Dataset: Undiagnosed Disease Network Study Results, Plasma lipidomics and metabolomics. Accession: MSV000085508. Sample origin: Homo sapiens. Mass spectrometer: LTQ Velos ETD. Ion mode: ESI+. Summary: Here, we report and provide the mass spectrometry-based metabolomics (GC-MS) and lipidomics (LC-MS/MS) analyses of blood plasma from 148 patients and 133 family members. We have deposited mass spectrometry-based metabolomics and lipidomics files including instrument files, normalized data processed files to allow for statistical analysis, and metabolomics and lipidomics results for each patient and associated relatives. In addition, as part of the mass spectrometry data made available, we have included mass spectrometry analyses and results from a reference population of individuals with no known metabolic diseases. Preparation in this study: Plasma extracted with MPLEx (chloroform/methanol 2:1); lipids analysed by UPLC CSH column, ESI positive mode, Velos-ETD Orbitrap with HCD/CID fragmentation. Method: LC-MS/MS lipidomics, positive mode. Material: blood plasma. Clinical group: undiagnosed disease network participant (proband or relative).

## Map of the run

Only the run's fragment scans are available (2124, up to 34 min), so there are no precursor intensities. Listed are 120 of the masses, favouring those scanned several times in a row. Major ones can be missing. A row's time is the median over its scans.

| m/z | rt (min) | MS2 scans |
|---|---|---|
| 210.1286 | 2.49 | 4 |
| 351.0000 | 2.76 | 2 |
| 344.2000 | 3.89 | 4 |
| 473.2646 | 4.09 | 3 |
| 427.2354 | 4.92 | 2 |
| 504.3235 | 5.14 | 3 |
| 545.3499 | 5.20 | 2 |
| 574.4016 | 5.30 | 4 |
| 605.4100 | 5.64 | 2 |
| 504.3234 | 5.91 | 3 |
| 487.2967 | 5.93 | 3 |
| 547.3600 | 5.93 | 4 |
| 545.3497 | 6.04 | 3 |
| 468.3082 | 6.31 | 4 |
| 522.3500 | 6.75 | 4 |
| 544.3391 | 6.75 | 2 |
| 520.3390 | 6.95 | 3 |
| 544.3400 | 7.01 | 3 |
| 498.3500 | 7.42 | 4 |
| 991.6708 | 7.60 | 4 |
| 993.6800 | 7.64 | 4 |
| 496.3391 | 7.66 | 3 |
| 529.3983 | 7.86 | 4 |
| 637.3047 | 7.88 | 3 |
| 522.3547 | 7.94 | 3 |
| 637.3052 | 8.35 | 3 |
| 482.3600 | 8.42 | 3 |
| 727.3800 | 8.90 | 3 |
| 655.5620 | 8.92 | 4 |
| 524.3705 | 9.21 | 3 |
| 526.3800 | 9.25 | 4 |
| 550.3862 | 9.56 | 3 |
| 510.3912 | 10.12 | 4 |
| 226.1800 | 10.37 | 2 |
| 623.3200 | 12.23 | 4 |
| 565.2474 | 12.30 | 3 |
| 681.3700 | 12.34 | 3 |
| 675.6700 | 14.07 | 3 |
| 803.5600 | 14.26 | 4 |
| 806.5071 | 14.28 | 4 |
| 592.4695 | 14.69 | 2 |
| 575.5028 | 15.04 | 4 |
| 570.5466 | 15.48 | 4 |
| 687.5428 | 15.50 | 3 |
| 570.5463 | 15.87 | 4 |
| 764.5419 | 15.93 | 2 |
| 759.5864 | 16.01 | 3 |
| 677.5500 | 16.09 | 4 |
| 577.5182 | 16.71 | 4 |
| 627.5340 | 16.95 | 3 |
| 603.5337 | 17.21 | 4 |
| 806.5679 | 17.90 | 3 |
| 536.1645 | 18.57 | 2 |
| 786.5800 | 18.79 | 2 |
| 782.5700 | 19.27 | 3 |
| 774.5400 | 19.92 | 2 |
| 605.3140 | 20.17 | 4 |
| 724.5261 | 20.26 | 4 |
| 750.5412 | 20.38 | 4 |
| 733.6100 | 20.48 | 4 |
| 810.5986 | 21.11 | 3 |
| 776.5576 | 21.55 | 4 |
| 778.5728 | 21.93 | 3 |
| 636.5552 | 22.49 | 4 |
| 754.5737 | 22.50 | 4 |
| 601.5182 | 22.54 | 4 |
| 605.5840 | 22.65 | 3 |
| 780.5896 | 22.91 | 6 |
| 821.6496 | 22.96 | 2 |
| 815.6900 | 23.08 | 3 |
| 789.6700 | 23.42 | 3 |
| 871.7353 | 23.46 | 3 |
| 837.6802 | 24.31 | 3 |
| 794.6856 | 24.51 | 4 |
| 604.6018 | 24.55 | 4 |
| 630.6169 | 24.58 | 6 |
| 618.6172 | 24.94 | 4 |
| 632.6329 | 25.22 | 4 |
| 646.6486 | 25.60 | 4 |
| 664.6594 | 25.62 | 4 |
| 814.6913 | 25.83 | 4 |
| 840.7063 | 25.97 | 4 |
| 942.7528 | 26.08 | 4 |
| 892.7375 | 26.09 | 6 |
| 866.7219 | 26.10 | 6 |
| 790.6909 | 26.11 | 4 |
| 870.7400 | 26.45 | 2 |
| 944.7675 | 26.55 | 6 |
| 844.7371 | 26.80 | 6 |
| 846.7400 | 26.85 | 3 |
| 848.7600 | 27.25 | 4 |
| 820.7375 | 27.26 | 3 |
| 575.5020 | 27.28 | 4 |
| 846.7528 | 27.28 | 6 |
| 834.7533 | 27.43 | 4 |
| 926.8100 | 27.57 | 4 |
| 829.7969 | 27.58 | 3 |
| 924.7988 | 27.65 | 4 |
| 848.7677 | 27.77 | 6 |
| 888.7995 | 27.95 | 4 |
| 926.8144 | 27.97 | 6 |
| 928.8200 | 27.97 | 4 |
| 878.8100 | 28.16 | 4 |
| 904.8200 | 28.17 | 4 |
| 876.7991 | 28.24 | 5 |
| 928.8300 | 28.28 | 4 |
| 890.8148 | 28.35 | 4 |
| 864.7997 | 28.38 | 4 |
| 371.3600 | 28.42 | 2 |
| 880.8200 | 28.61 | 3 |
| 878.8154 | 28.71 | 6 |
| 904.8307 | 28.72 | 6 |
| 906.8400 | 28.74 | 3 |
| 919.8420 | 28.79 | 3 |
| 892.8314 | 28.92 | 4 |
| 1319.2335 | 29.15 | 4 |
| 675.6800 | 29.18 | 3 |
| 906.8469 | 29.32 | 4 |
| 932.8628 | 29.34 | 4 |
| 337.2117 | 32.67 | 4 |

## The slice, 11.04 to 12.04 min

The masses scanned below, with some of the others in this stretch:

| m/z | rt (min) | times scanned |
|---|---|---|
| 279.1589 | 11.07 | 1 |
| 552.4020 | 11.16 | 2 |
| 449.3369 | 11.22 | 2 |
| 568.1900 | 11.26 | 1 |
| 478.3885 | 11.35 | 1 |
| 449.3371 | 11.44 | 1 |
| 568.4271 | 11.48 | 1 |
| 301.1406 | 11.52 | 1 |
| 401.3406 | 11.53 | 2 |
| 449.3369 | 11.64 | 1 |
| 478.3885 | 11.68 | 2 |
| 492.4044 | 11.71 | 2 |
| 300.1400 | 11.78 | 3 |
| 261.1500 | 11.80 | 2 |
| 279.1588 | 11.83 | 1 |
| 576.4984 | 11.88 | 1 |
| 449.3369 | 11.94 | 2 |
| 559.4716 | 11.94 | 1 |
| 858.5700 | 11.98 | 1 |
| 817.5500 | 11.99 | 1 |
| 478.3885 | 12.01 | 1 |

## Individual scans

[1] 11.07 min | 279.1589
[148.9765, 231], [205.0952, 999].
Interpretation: Composition C16H23O4+; not identified further. This scan alone may not settle the call. Much of the strong signal is not assigned to this ion.

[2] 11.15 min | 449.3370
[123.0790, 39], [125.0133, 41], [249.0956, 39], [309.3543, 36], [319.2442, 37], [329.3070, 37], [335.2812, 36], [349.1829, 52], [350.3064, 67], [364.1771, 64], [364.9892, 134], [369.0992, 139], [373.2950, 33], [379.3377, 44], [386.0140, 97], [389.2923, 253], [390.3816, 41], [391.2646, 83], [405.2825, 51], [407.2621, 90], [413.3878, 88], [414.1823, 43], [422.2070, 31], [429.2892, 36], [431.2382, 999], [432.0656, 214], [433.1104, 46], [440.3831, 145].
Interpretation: Ion formula probably C26H45N2O4+. This scan alone may not settle the call. Much of the strong signal is not assigned to this ion.

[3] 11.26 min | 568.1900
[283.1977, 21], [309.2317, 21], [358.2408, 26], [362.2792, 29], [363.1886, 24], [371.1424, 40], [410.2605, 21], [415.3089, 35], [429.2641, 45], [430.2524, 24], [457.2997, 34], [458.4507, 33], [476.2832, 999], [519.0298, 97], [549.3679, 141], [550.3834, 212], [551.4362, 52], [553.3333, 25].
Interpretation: Reads as siloxane background ion. This scan alone may not settle the call. (p = 0.92)

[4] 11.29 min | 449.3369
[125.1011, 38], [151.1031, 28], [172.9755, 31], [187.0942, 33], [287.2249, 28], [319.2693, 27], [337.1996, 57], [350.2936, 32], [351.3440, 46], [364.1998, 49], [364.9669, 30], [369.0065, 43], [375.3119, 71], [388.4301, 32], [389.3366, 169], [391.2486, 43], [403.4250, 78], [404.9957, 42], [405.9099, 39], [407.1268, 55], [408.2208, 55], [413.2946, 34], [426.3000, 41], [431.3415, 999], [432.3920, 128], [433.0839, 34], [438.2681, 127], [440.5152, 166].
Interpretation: Ion formula probably C26H45N2O4+. This scan alone may not settle the call. Much of the strong signal is not assigned to this ion.

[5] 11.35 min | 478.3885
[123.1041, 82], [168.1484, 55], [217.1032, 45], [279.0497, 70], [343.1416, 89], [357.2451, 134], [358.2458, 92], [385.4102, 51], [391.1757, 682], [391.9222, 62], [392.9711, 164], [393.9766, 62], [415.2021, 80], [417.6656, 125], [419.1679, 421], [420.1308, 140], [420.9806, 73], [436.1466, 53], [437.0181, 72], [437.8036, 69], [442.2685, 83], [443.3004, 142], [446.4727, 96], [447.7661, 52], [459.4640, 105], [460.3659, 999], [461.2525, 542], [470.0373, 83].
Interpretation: Ion formula probably C29H52NO4+. This scan alone may not settle the call. Much of the strong signal is not assigned to this ion.

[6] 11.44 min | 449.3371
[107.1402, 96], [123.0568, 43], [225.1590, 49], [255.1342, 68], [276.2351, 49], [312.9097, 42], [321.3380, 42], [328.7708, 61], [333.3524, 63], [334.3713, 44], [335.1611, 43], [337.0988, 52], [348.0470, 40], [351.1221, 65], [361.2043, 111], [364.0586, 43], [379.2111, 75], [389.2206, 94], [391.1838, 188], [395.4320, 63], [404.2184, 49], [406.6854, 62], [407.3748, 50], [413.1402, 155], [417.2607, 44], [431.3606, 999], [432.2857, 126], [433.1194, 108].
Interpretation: Ion formula probably C26H45N2O4+. This scan alone may not settle the call. Much of the strong signal is not assigned to this ion.

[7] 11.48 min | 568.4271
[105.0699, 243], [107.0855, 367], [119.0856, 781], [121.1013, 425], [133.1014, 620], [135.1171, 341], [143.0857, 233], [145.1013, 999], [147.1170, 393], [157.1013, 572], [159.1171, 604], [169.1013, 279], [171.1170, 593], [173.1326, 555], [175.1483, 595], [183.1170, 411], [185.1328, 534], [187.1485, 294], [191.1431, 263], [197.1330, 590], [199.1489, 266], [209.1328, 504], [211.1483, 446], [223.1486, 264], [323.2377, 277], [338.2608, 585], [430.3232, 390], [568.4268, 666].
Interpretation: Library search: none. Candidate ion formulas, none certain: C36H59NO2P+, score 0.16. Fragments with one fitting formula: 173.1326 C13H17+, 171.1170 C13H15+, 169.1013 C13H13+, 159.1171 C12H15+, 157.1013 C12H13+, 147.1170 C11H15+, 145.1013 C11H13+, 143.0857 C11H11+, 135.1171 C10H15+, 133.1014 C10H13+, 121.1013 C9H13+, 119.0856 C9H11+, 107.0855 C8H11+, 105.0699 C8H9+.

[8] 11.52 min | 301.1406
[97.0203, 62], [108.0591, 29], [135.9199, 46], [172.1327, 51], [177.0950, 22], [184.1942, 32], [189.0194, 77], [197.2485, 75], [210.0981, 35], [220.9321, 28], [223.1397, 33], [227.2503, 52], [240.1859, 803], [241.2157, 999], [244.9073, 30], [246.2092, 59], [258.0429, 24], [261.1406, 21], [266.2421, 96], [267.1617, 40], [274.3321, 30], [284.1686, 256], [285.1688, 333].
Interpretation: Ion formula probably C16H22NaO4+. This scan alone may not settle the call. Much of the strong signal is not assigned to this ion.

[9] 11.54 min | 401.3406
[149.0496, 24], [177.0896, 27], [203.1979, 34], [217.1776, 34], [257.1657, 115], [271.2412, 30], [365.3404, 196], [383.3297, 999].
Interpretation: [M+H]+ of C27H44O2; probably 7-alpha-hydroxy-4-cholesten-3-one, CC(C)CCCC(C)C1CCC2C3C(O)CC4=CC(=O)CCC4(C)C3CCC12C or a near isomer. This scan alone may not settle the call. (p = 0.73).
Peaks:
  383.3297 C27H43O+ (H2O lost)
Chance of each structure for C27H44O2 [M+H]+:
  7-alpha-hydroxy-4-cholesten-3-one, CC(C)CCCC(C)C1CCC2C3C(O)CC4=CC(=O)CCC4(C)C3CCC12C: 47%
  CC(C)CCCC(C)C1CC(O)C2C3CC=C4CC(=O)CCC4(C)C3CCC12C: 7%
  CC(C)CCCC(C)C1CCC2C3CCC4=CC(=O)CCC4(C)C3C(O)CC12C: 4%
  CC(C)CCCC(C)C1CCC2C3CC(O)C4=CC(=O)CCC4(C)C3CCC12C: 4%
  alfacalcidol, C=C1C(=CC=C2CCCC3(C)C2CCC3C(C)CCCC(C)C)CC(O)CC1O: 3%
  not listed: 35%

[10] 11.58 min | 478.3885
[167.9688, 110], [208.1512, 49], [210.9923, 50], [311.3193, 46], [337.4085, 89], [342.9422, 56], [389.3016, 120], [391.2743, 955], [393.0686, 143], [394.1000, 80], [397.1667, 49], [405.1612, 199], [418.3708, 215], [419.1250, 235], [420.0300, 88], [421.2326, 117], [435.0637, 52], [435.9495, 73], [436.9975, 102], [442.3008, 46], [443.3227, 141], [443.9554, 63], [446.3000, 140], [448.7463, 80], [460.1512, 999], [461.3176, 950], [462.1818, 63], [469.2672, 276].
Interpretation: Composition C29H52NO4+; not identified further. This scan alone may not settle the call. Much of the strong signal is not assigned to this ion.

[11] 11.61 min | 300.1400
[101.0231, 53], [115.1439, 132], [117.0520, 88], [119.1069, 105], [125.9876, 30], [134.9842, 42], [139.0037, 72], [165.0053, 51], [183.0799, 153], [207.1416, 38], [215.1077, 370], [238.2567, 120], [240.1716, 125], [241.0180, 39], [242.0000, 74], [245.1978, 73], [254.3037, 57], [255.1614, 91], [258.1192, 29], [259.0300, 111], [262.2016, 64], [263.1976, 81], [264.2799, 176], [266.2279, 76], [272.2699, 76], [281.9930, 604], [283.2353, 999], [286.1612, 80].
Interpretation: Ion formula probably C10H18N7O4+. This scan alone may not settle the call. Much of the strong signal is not assigned to this ion.

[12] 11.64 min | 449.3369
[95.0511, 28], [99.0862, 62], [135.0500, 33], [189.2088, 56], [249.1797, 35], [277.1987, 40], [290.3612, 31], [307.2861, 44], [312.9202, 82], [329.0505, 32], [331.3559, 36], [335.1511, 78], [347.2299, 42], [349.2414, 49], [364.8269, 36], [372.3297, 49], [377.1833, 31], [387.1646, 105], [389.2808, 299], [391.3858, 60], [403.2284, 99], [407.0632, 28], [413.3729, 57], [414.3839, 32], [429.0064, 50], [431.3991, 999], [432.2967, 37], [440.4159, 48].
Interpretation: Ion formula probably C26H45N2O4+. This scan alone may not settle the call. Much of the strong signal is not assigned to this ion.

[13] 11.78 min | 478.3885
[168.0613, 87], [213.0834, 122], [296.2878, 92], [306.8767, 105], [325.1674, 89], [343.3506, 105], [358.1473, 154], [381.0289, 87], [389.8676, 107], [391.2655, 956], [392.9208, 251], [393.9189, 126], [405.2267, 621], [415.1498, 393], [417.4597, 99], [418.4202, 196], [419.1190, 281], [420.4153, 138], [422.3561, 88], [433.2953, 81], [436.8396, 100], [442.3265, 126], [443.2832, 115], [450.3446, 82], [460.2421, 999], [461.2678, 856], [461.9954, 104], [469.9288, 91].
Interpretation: Ion formula probably C29H52NO4+. Much of the strong signal is not assigned to this ion.

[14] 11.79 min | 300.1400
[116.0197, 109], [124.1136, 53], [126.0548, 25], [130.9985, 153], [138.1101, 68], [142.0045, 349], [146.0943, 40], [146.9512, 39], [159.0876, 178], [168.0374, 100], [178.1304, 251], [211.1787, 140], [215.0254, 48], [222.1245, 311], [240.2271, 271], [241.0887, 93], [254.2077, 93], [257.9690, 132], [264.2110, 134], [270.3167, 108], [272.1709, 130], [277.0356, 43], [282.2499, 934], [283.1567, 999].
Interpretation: Ion formula probably C10H18N7O4+. This scan alone may not settle the call.

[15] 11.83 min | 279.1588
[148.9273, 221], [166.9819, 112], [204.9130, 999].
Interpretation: Ion formula probably C16H23O4+. Much of the strong signal is not assigned to this ion.

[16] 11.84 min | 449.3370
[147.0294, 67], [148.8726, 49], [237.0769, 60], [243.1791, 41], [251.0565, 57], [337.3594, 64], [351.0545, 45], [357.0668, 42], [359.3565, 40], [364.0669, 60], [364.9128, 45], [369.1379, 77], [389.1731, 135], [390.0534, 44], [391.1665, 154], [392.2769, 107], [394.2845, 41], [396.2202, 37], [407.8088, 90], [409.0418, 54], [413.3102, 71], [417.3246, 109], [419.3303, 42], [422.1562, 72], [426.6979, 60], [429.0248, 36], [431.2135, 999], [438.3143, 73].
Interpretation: Ion formula probably C26H45N2O4+. This scan alone may not settle the call. Much of the strong signal is not assigned to this ion.

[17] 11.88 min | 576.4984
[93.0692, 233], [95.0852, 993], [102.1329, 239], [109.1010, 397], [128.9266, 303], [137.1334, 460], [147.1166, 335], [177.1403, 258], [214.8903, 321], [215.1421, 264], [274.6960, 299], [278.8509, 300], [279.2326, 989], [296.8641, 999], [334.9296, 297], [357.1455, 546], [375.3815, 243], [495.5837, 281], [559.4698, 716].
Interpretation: Ion formula probably C36H66NO4+.

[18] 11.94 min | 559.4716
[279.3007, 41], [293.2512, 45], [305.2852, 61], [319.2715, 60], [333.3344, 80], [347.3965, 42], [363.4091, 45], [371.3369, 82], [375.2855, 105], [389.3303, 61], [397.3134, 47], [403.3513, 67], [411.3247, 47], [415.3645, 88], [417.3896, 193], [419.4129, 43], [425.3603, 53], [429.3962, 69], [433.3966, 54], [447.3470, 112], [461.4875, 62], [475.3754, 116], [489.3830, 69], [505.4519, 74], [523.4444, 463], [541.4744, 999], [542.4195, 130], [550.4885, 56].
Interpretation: Ion formula probably C36H63O4+. This scan alone may not settle the call. Much of the strong signal is not assigned to this ion.

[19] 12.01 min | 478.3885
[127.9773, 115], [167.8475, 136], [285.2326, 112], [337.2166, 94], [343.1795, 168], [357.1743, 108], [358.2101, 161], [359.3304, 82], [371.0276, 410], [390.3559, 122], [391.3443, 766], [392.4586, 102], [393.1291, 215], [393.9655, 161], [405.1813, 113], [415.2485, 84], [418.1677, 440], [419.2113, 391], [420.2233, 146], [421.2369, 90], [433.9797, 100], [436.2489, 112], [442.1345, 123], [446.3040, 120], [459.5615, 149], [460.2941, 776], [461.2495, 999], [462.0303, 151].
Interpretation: Ion formula probably C29H52NO4+. Much of the strong signal is not assigned to this ion.

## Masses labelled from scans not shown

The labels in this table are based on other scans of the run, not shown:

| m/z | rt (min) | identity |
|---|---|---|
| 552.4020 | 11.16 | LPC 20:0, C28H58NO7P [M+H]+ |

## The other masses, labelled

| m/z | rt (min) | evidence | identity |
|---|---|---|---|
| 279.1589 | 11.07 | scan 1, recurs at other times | probably C16H23O4+ (the spectrum may be mixed) (perhaps background, or a peak's tail) |
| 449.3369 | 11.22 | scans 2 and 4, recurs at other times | tentatively C26H45N2O4+ (the spectrum may be mixed) (perhaps background, or a peak's tail) |
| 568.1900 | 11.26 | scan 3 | probably a siloxane background ion |
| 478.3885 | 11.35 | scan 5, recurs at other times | tentatively C29H52NO4+ (the spectrum may be mixed) (perhaps background, or a peak's tail) |
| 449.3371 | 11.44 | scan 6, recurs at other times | tentatively C26H45N2O4+ (the spectrum may be mixed) (perhaps background, or a peak's tail) |
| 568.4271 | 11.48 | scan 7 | no label |
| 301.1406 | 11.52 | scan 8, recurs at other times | tentatively C16H22NaO4+ (the spectrum may be mixed) (perhaps background, or a peak's tail) |
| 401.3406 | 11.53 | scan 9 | likely 7-alpha-hydroxy-4-cholesten-3-one or an isomer, C27H44O2 [M+H]+ |
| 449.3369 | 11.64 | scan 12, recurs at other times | tentatively C26H45N2O4+ (the spectrum may be mixed) (perhaps background, or a peak's tail) |
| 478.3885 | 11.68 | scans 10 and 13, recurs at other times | probably C29H52NO4+ (the spectrum may be mixed) (perhaps background, or a peak's tail) |
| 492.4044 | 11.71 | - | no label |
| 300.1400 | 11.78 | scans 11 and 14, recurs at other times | tentatively C10H18N7O4+ (the spectrum may be mixed) (perhaps background, or a peak's tail) |
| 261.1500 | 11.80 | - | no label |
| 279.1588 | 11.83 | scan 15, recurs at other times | tentatively C16H23O4+ (the spectrum may be mixed) (perhaps background, or a peak's tail) |
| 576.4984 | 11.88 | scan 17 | tentatively C36H66NO4+ |
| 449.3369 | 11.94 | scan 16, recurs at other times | tentatively C26H45N2O4+ (the spectrum may be mixed) (perhaps background, or a peak's tail) |
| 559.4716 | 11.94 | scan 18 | tentatively C36H63O4+ (the spectrum may be mixed) |
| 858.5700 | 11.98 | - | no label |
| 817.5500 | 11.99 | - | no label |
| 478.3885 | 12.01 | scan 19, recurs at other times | tentatively C29H52NO4+ (the spectrum may be mixed) (perhaps background, or a peak's tail) |